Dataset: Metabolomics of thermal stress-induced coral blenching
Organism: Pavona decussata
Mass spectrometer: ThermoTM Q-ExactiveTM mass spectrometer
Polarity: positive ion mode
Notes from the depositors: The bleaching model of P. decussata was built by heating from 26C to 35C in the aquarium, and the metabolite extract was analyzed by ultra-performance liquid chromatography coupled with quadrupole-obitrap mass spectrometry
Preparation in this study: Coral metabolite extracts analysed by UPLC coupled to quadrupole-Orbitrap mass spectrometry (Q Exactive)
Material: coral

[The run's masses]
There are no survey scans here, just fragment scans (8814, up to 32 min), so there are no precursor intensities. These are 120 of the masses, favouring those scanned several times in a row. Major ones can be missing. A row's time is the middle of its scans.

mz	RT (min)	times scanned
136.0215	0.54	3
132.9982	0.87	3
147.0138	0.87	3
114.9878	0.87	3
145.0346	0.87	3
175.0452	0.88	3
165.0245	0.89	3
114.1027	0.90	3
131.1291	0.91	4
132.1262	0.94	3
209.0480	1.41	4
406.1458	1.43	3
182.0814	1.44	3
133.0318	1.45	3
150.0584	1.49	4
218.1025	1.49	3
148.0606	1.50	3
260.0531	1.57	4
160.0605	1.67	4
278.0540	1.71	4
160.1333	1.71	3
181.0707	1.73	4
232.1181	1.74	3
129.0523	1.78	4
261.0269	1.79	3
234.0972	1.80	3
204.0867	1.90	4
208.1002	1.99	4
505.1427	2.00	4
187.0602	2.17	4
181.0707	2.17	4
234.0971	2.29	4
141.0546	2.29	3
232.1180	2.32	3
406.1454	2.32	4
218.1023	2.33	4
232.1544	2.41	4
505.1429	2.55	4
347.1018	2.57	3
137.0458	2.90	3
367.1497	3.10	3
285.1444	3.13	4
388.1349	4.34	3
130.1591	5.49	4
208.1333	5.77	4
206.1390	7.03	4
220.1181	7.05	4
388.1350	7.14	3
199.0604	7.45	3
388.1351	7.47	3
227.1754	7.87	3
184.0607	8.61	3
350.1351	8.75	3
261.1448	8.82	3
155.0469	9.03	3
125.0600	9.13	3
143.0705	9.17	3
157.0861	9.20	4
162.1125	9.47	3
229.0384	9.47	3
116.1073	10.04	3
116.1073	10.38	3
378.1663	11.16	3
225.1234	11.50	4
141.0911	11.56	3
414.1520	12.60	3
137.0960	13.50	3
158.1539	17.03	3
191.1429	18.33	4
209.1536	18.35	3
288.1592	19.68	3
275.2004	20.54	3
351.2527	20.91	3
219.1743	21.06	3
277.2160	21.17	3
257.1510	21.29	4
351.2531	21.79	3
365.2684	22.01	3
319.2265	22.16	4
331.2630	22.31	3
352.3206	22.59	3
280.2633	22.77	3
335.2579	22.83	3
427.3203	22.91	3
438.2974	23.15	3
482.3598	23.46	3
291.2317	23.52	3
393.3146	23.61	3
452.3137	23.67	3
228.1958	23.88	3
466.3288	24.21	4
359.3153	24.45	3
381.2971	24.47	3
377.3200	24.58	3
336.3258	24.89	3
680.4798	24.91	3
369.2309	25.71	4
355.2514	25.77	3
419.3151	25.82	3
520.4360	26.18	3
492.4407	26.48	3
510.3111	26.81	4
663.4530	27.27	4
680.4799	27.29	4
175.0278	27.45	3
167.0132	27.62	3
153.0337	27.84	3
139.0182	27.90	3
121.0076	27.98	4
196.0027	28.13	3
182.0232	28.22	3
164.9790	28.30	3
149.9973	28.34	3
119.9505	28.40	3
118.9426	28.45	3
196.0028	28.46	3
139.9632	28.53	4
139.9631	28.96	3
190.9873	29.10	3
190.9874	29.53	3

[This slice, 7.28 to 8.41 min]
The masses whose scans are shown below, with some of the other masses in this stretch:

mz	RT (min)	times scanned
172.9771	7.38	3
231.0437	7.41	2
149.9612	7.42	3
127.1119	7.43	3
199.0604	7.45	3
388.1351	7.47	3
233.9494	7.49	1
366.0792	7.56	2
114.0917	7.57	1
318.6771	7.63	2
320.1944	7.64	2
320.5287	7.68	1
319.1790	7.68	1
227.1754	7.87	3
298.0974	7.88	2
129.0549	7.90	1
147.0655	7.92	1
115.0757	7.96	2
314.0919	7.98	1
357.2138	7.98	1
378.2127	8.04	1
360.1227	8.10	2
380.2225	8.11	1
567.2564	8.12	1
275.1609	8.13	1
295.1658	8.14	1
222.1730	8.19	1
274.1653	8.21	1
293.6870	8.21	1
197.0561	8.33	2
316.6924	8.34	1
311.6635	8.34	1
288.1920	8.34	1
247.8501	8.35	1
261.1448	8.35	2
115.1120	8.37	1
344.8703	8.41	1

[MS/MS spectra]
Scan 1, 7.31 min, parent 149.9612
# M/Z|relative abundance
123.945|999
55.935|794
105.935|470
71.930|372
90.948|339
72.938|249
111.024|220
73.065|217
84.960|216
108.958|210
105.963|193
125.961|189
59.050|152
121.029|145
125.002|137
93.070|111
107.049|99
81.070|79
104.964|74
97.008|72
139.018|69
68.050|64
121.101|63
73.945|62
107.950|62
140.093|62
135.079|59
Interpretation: Reads as inorganic or metal-containing ion.

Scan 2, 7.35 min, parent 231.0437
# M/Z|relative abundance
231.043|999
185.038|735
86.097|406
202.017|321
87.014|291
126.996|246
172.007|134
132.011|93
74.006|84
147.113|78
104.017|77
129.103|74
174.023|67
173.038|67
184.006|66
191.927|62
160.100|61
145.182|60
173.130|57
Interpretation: Ion formula probably C8H11N2O4S+.
Chance of each structure for C8H10N2O4S [M+H]+:
0.16 NC1C(=O)N2C(C(=O)O)=C(CO)CSC12
0.84 not listed
Peaks:
74.006: C2H4NS+
104.017: C3H6NOS+
126.996: C4H3N2OS+
132.011: C4H6NO2S+
172.007: C6H6NO3S+
173.038: C6H9N2O2S+
174.023: C6H8NO3S+
184.006: C7H6NO3S+
185.038: C7H9N2O2S+
202.017: C7H8NO4S+
231.043: C8H11N2O4S+ (precursor)

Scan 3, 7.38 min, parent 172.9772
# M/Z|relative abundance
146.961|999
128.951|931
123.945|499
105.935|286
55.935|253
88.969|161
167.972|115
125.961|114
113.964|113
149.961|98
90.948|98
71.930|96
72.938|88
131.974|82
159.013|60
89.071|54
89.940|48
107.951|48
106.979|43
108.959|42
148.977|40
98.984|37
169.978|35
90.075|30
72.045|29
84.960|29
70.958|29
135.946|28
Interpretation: Reads as inorganic or metal-containing ion.

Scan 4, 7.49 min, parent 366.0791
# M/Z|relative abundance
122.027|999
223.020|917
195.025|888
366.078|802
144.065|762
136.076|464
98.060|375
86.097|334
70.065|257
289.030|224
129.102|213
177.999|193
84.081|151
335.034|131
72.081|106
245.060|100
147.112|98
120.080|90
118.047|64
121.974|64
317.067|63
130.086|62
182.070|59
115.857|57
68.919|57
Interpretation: Fragments with one fitting formula: 144.065 C6H10NO3+, 136.076 C8H10NO+, 120.080 C8H10N+, 98.060 C5H8NO+, 86.097 C5H12N+, 84.081 C5H10N+, 72.081 C4H10N+, 70.065 C4H8N+. Possible markers: 136.076 (tyrosine immonium), 86.097 (leucine or isoleucine immonium), 84.081 (lysine or pipecolate immonium). Candidate ion formulas, none certain: C12H20N3O6S2+, score 0.28.

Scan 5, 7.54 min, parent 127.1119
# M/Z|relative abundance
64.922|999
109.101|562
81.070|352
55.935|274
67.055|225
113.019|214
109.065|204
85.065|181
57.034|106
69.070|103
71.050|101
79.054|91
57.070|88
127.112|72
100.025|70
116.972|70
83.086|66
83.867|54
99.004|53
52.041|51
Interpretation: C8H15O+; most likely C8H14O as [M+H]+. No structure assigned. Much of the strong signal is not assigned to this ion.

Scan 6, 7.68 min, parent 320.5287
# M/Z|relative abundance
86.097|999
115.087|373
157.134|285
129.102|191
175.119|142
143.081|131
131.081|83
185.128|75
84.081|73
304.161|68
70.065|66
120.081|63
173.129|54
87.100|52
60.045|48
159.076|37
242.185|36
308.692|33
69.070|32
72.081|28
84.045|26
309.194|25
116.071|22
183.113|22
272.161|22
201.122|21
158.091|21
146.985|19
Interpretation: Fragments with one fitting formula: 120.081 C8H10N+, 115.087 C5H11N2O+, 86.097 C5H12N+, 84.081 C5H10N+, 70.065 C4H8N+. Possible markers: 86.097 (leucine or isoleucine immonium).

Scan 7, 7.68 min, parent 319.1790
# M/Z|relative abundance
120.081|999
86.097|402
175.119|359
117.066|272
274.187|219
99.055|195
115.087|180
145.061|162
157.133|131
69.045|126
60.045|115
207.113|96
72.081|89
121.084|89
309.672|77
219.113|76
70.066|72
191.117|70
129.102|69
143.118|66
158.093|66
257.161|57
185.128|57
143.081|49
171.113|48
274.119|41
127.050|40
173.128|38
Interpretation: Fragments with one fitting formula: 158.093 C6H12N3O2+, 145.061 C5H9N2O3+, 120.081 C8H10N+, 117.066 C4H9N2O2+, 115.087 C5H11N2O+, 99.055 C4H7N2O+, 86.097 C5H12N+, 72.081 C4H10N+, 70.066 C4H8N+, 69.045 C3H5N2+, 60.045 C2H6NO+. Possible markers: 120.081 (phenylalanine immonium), 86.097 (leucine or isoleucine immonium).

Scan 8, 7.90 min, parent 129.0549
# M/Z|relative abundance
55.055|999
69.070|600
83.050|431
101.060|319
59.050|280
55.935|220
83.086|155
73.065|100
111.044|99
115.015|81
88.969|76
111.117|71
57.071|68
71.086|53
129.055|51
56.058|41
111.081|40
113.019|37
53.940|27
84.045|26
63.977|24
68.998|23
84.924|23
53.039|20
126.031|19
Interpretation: C6H9O3+; most likely C6H8O3 as [M+H]+. No structure assigned. Class: Lactones.
Chance of each structure for C6H8O3 [M+H]+:
0.14 Oxepane-2,7-dione, O=C1CCCCC(=O)O1
0.86 not listed
Peaks:
55.055: C4H7+
57.071: C4H9+
59.050: C3H7O+
73.065: C4H9O+
83.050: C5H7O+
101.060: C5H9O2+
111.044: C6H7O2+
129.055: C6H9O3+ (precursor)

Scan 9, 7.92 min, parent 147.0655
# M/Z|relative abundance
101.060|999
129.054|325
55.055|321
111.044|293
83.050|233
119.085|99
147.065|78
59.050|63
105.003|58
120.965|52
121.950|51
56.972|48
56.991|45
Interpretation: [M+H]+, C6H10O4, O=C(O)CCCCC(=O)O, adipic acid [level 2]. Class: Lipids and lipid-like molecules > Fatty Acyls.
Peaks:
55.055: C4H7+
59.050: C3H7O+
83.050: C5H7O+
101.060: C5H9O2+
111.044: C6H7O2+
129.054: C6H9O3+
147.065: C6H11O4+ (precursor)

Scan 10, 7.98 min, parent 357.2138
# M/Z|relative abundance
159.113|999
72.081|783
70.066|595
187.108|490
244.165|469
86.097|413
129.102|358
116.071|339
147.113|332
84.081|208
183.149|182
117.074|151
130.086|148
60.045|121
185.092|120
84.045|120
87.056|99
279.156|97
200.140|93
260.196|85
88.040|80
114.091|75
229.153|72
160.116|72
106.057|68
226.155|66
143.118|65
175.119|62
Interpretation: Fragments with one fitting formula: 147.113 C6H15N2O2+, 143.118 C7H15N2O+, 116.071 C5H10NO2+, 88.040 C3H6NO2+, 87.056 C3H7N2O+, 86.097 C5H12N+, 84.081 C5H10N+, 84.045 C4H6NO+, 72.081 C4H10N+, 70.066 C4H8N+, 60.045 C2H6NO+. Possible markers: 86.097 (leucine or isoleucine immonium), 84.081 (lysine or pipecolate immonium), 70.066 (proline immonium).

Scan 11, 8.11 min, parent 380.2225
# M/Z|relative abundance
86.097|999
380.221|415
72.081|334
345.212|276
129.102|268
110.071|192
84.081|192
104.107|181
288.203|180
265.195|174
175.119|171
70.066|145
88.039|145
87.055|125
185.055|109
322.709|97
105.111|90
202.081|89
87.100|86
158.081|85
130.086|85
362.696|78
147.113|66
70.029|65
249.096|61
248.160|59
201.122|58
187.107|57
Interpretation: Fragments with one fitting formula: 147.113 C6H15N2O2+, 129.102 C6H13N2O+, 110.071 C5H8N3+, 104.107 C5H14NO+, 88.039 C3H6NO2+, 87.055 C3H7N2O+, 86.097 C5H12N+, 84.081 C5H10N+, 72.081 C4H10N+, 70.066 C4H8N+, 70.029 C3H4NO+. Possible markers: 110.071 (histidine immonium), 104.107 (choline), 86.097 (leucine or isoleucine immonium).

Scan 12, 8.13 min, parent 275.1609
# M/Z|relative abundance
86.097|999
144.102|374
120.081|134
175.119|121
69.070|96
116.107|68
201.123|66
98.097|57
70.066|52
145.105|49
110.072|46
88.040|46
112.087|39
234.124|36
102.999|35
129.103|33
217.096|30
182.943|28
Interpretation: Fragments with one fitting formula: 144.102 C7H14NO2+, 116.107 C6H14NO+, 98.097 C6H12N+, 86.097 C5H12N+, 70.066 C4H8N+, 69.070 C5H9+. Possible markers: 86.097 (leucine or isoleucine immonium). Candidate ion formulas, none certain: C12H23N2O5+, score 0.15. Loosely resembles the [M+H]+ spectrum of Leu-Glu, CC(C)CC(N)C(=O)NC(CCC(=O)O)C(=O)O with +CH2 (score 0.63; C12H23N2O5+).

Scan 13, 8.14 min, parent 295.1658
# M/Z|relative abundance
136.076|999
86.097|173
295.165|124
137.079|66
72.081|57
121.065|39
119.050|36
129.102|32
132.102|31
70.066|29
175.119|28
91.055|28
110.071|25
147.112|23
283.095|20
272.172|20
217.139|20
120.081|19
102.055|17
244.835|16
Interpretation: H-Tyr-Leu-OH, CC(C)CC(NC(=O)C(N)Cc1ccc(O)cc1)C(=O)O or a close isomer (C15H22N2O4, [M+H]+). Class: Carboxylic acids and derivatives.
Chance of each structure for C15H22N2O4 [M+H]+:
0.39 H-Tyr-Leu-OH, CC(C)CC(NC(=O)C(N)Cc1ccc(O)cc1)C(=O)O
0.09 H-Tyr-Ile-OH, CCC(C)C(NC(=O)C(N)Cc1ccc(O)cc1)C(=O)O
0.52 not listed
Peaks:
72.081: C4H10N+
86.097: C5H12N+
136.076: C8H10NO+
295.165: C15H23N2O4+ (precursor)

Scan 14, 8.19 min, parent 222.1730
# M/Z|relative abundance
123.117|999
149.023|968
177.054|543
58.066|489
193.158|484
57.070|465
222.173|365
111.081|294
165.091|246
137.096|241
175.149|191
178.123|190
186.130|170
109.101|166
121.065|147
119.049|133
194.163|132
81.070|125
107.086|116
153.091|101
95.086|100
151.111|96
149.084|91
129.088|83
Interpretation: Fragments with one fitting formula: 58.066 C3H8N+, 57.070 C4H9+.

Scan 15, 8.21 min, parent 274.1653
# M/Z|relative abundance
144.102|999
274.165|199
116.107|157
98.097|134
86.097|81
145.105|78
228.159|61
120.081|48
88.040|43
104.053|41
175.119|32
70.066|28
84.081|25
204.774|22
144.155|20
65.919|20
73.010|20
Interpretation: Best formula C13H23NO5 as [M+H]+; not identified further.
Peaks:
86.097: C5H12N+
88.040: C3H6NO2+
98.097: C6H12N+
116.107: C6H14NO+
120.081: C8H10N+
144.102: C7H14NO2+
228.159: C12H22NO3+
274.165: C13H24NO5+ (precursor)

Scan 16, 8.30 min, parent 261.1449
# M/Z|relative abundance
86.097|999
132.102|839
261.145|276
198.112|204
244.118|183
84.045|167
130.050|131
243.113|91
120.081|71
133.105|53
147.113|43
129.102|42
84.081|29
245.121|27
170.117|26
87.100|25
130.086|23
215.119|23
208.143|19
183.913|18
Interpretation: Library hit: gamma-Glutamylleucine; C11H20N2O5; [M+H]+; CC(C)CC(NC(=O)CCC(N)C(=O)O)C(=O)O. No standard was run, so an isomer is possible. Compound class: Organic acids and derivatives / Carboxylic acids and derivatives.
Peaks:
84.045: C4H6NO+
86.097: C5H12N+
130.050: C5H8NO3+
132.102: C6H14NO2+
170.117: C9H16NO2+
198.112: C10H16NO3+
244.118: C11H18NO5+
261.145: C11H21N2O5+ (precursor)

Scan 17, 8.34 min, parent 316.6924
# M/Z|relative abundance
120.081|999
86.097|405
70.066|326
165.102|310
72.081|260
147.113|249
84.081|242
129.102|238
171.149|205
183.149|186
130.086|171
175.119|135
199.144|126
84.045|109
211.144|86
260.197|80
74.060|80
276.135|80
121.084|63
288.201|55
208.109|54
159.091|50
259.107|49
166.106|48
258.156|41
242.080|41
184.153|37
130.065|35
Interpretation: Fragments with one fitting formula: 86.097 C5H12N+, 84.081 C5H10N+, 84.045 C4H6NO+, 74.060 C3H8NO+, 72.081 C4H10N+, 70.066 C4H8N+. Possible markers: 86.097 (leucine or isoleucine immonium), 84.081 (lysine or pipecolate immonium), 70.066 (proline immonium).

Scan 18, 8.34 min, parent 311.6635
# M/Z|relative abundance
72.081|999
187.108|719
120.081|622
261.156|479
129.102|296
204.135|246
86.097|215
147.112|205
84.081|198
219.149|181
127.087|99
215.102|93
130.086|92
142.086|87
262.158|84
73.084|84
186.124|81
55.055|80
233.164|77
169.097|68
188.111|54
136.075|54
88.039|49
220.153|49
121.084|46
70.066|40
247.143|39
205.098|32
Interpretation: Fragments with one fitting formula: 86.097 C5H12N+, 84.081 C5H10N+, 72.081 C4H10N+, 55.055 C4H7+. Possible markers: 86.097 (leucine or isoleucine immonium), 84.081 (lysine or pipecolate immonium).

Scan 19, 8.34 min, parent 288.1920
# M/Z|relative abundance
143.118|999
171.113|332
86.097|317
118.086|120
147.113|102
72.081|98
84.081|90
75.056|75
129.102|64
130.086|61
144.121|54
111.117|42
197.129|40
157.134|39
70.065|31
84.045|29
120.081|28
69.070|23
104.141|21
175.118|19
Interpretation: C13H26N3O4+; most likely C13H25N3O4 as [M+H]+. No structure assigned.
Chance of each structure for C13H25N3O4 [M+H]+:
0.23 Gly-Ile-Val, CCC(C)C(NC(=O)CN)C(=O)NC(C(=O)O)C(C)C
0.07 Gly-Leu-Val, CC(C)CC(NC(=O)CN)C(=O)NC(C(=O)O)C(C)C
0.70 not listed
Peaks:
72.081: C4H10N+
75.056: C2H7N2O+
84.081: C5H10N+
86.097: C5H12N+
111.117: C8H15+
118.086: C5H12NO2+
129.102: C6H13N2O+
130.086: C6H12NO2+
143.118: C7H15N2O+
147.113: C6H15N2O2+
171.113: C8H15N2O2+

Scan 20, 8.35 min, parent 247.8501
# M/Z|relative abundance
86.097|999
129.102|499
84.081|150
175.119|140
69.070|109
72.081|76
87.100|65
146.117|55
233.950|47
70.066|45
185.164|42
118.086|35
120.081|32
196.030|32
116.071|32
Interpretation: No confident match or formula.

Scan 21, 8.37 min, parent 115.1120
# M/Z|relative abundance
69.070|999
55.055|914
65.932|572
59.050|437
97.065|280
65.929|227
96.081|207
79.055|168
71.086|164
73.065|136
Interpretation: C7H15O+; most likely C7H14O as [M+H]+. No structure assigned. Class: Organooxygen compounds.
Chance of each structure for C7H14O [M+H]+:
0.08 3-Methylhexanal, CCCC(C)CC=O
0.08 4-methyl-2-hexanone, CCC(C)CC(C)=O
0.07 Heptanal, CCCCCCC=O
0.06 5-Methyl-2-hexanone, CC(=O)CCC(C)C
0.06 heptan-2-one, CCCCCC(C)=O
0.65 not listed
Peaks:
55.055: C4H7+
59.050: C3H7O+
69.070: C5H9+
71.086: C5H11+
73.065: C4H9O+

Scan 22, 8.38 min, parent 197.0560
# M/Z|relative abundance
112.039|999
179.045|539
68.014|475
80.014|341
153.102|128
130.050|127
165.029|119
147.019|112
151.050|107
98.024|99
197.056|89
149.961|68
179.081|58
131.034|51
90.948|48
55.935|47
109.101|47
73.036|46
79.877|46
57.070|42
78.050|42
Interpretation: Ion formula probably C8H9N2O4+.
Peaks:
68.014: C3H2NO+
80.014: C4H2NO+
98.024: C4H4NO2+
112.039: C5H6NO2+
130.050: C5H8NO3+
131.034: C5H7O4+
151.050: C7H7N2O2+
165.029: C7H5N2O3+
179.045: C8H7N2O3+
197.056: C8H9N2O4+ (precursor)

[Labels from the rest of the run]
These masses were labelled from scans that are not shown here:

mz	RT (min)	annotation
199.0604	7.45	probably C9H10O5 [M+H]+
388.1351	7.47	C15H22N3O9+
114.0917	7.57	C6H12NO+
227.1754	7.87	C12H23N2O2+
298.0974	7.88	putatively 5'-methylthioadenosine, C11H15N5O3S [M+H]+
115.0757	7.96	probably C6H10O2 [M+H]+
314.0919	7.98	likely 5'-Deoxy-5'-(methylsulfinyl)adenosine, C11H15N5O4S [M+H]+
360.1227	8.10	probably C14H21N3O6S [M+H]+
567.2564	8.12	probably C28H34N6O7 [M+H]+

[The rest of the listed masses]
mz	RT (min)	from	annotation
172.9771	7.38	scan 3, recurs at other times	probably an inorganic or metal-containing ion (perhaps background, or a peak's tail)
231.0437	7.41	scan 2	tentatively C8H11N2O4S+
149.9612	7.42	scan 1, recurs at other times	probably an inorganic or metal-containing ion (perhaps background, or a peak's tail)
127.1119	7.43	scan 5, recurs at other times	probably C8H14O [M+H]+ (the spectrum may be mixed) (perhaps background, or a peak's tail)
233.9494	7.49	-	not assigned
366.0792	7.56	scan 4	not assigned
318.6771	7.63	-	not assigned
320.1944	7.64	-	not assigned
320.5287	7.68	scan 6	not assigned
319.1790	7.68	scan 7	not assigned
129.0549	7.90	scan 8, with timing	probably [M+H-H2O]+ of the molecule that gives 147.0655 (putatively adipic acid)
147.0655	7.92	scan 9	putatively adipic acid, C6H10O4 [M+H]+
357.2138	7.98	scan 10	not assigned
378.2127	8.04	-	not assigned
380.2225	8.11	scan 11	not assigned
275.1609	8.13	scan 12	not assigned
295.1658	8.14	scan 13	H-Tyr-Leu-OH or an isomer, C15H22N2O4 [M+H]+
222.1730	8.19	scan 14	not assigned
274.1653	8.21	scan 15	probably C13H23NO5 [M+H]+
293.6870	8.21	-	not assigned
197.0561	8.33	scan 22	tentatively C8H9N2O4+
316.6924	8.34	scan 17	not assigned
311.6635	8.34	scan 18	not assigned
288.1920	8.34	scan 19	probably C13H25N3O4 [M+H]+
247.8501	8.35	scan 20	not assigned
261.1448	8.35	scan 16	putatively gamma-Glutamylleucine or an isomer, C11H20N2O5 [M+H]+
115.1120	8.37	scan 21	probably C7H14O [M+H]+
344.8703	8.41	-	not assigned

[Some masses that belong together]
- At 7.92 min, 2 masses probably come from one molecule, putatively adipic acid (C6H10O4): 147.0655 [M+H]+ and 129.0549 [M+H-H2O]+.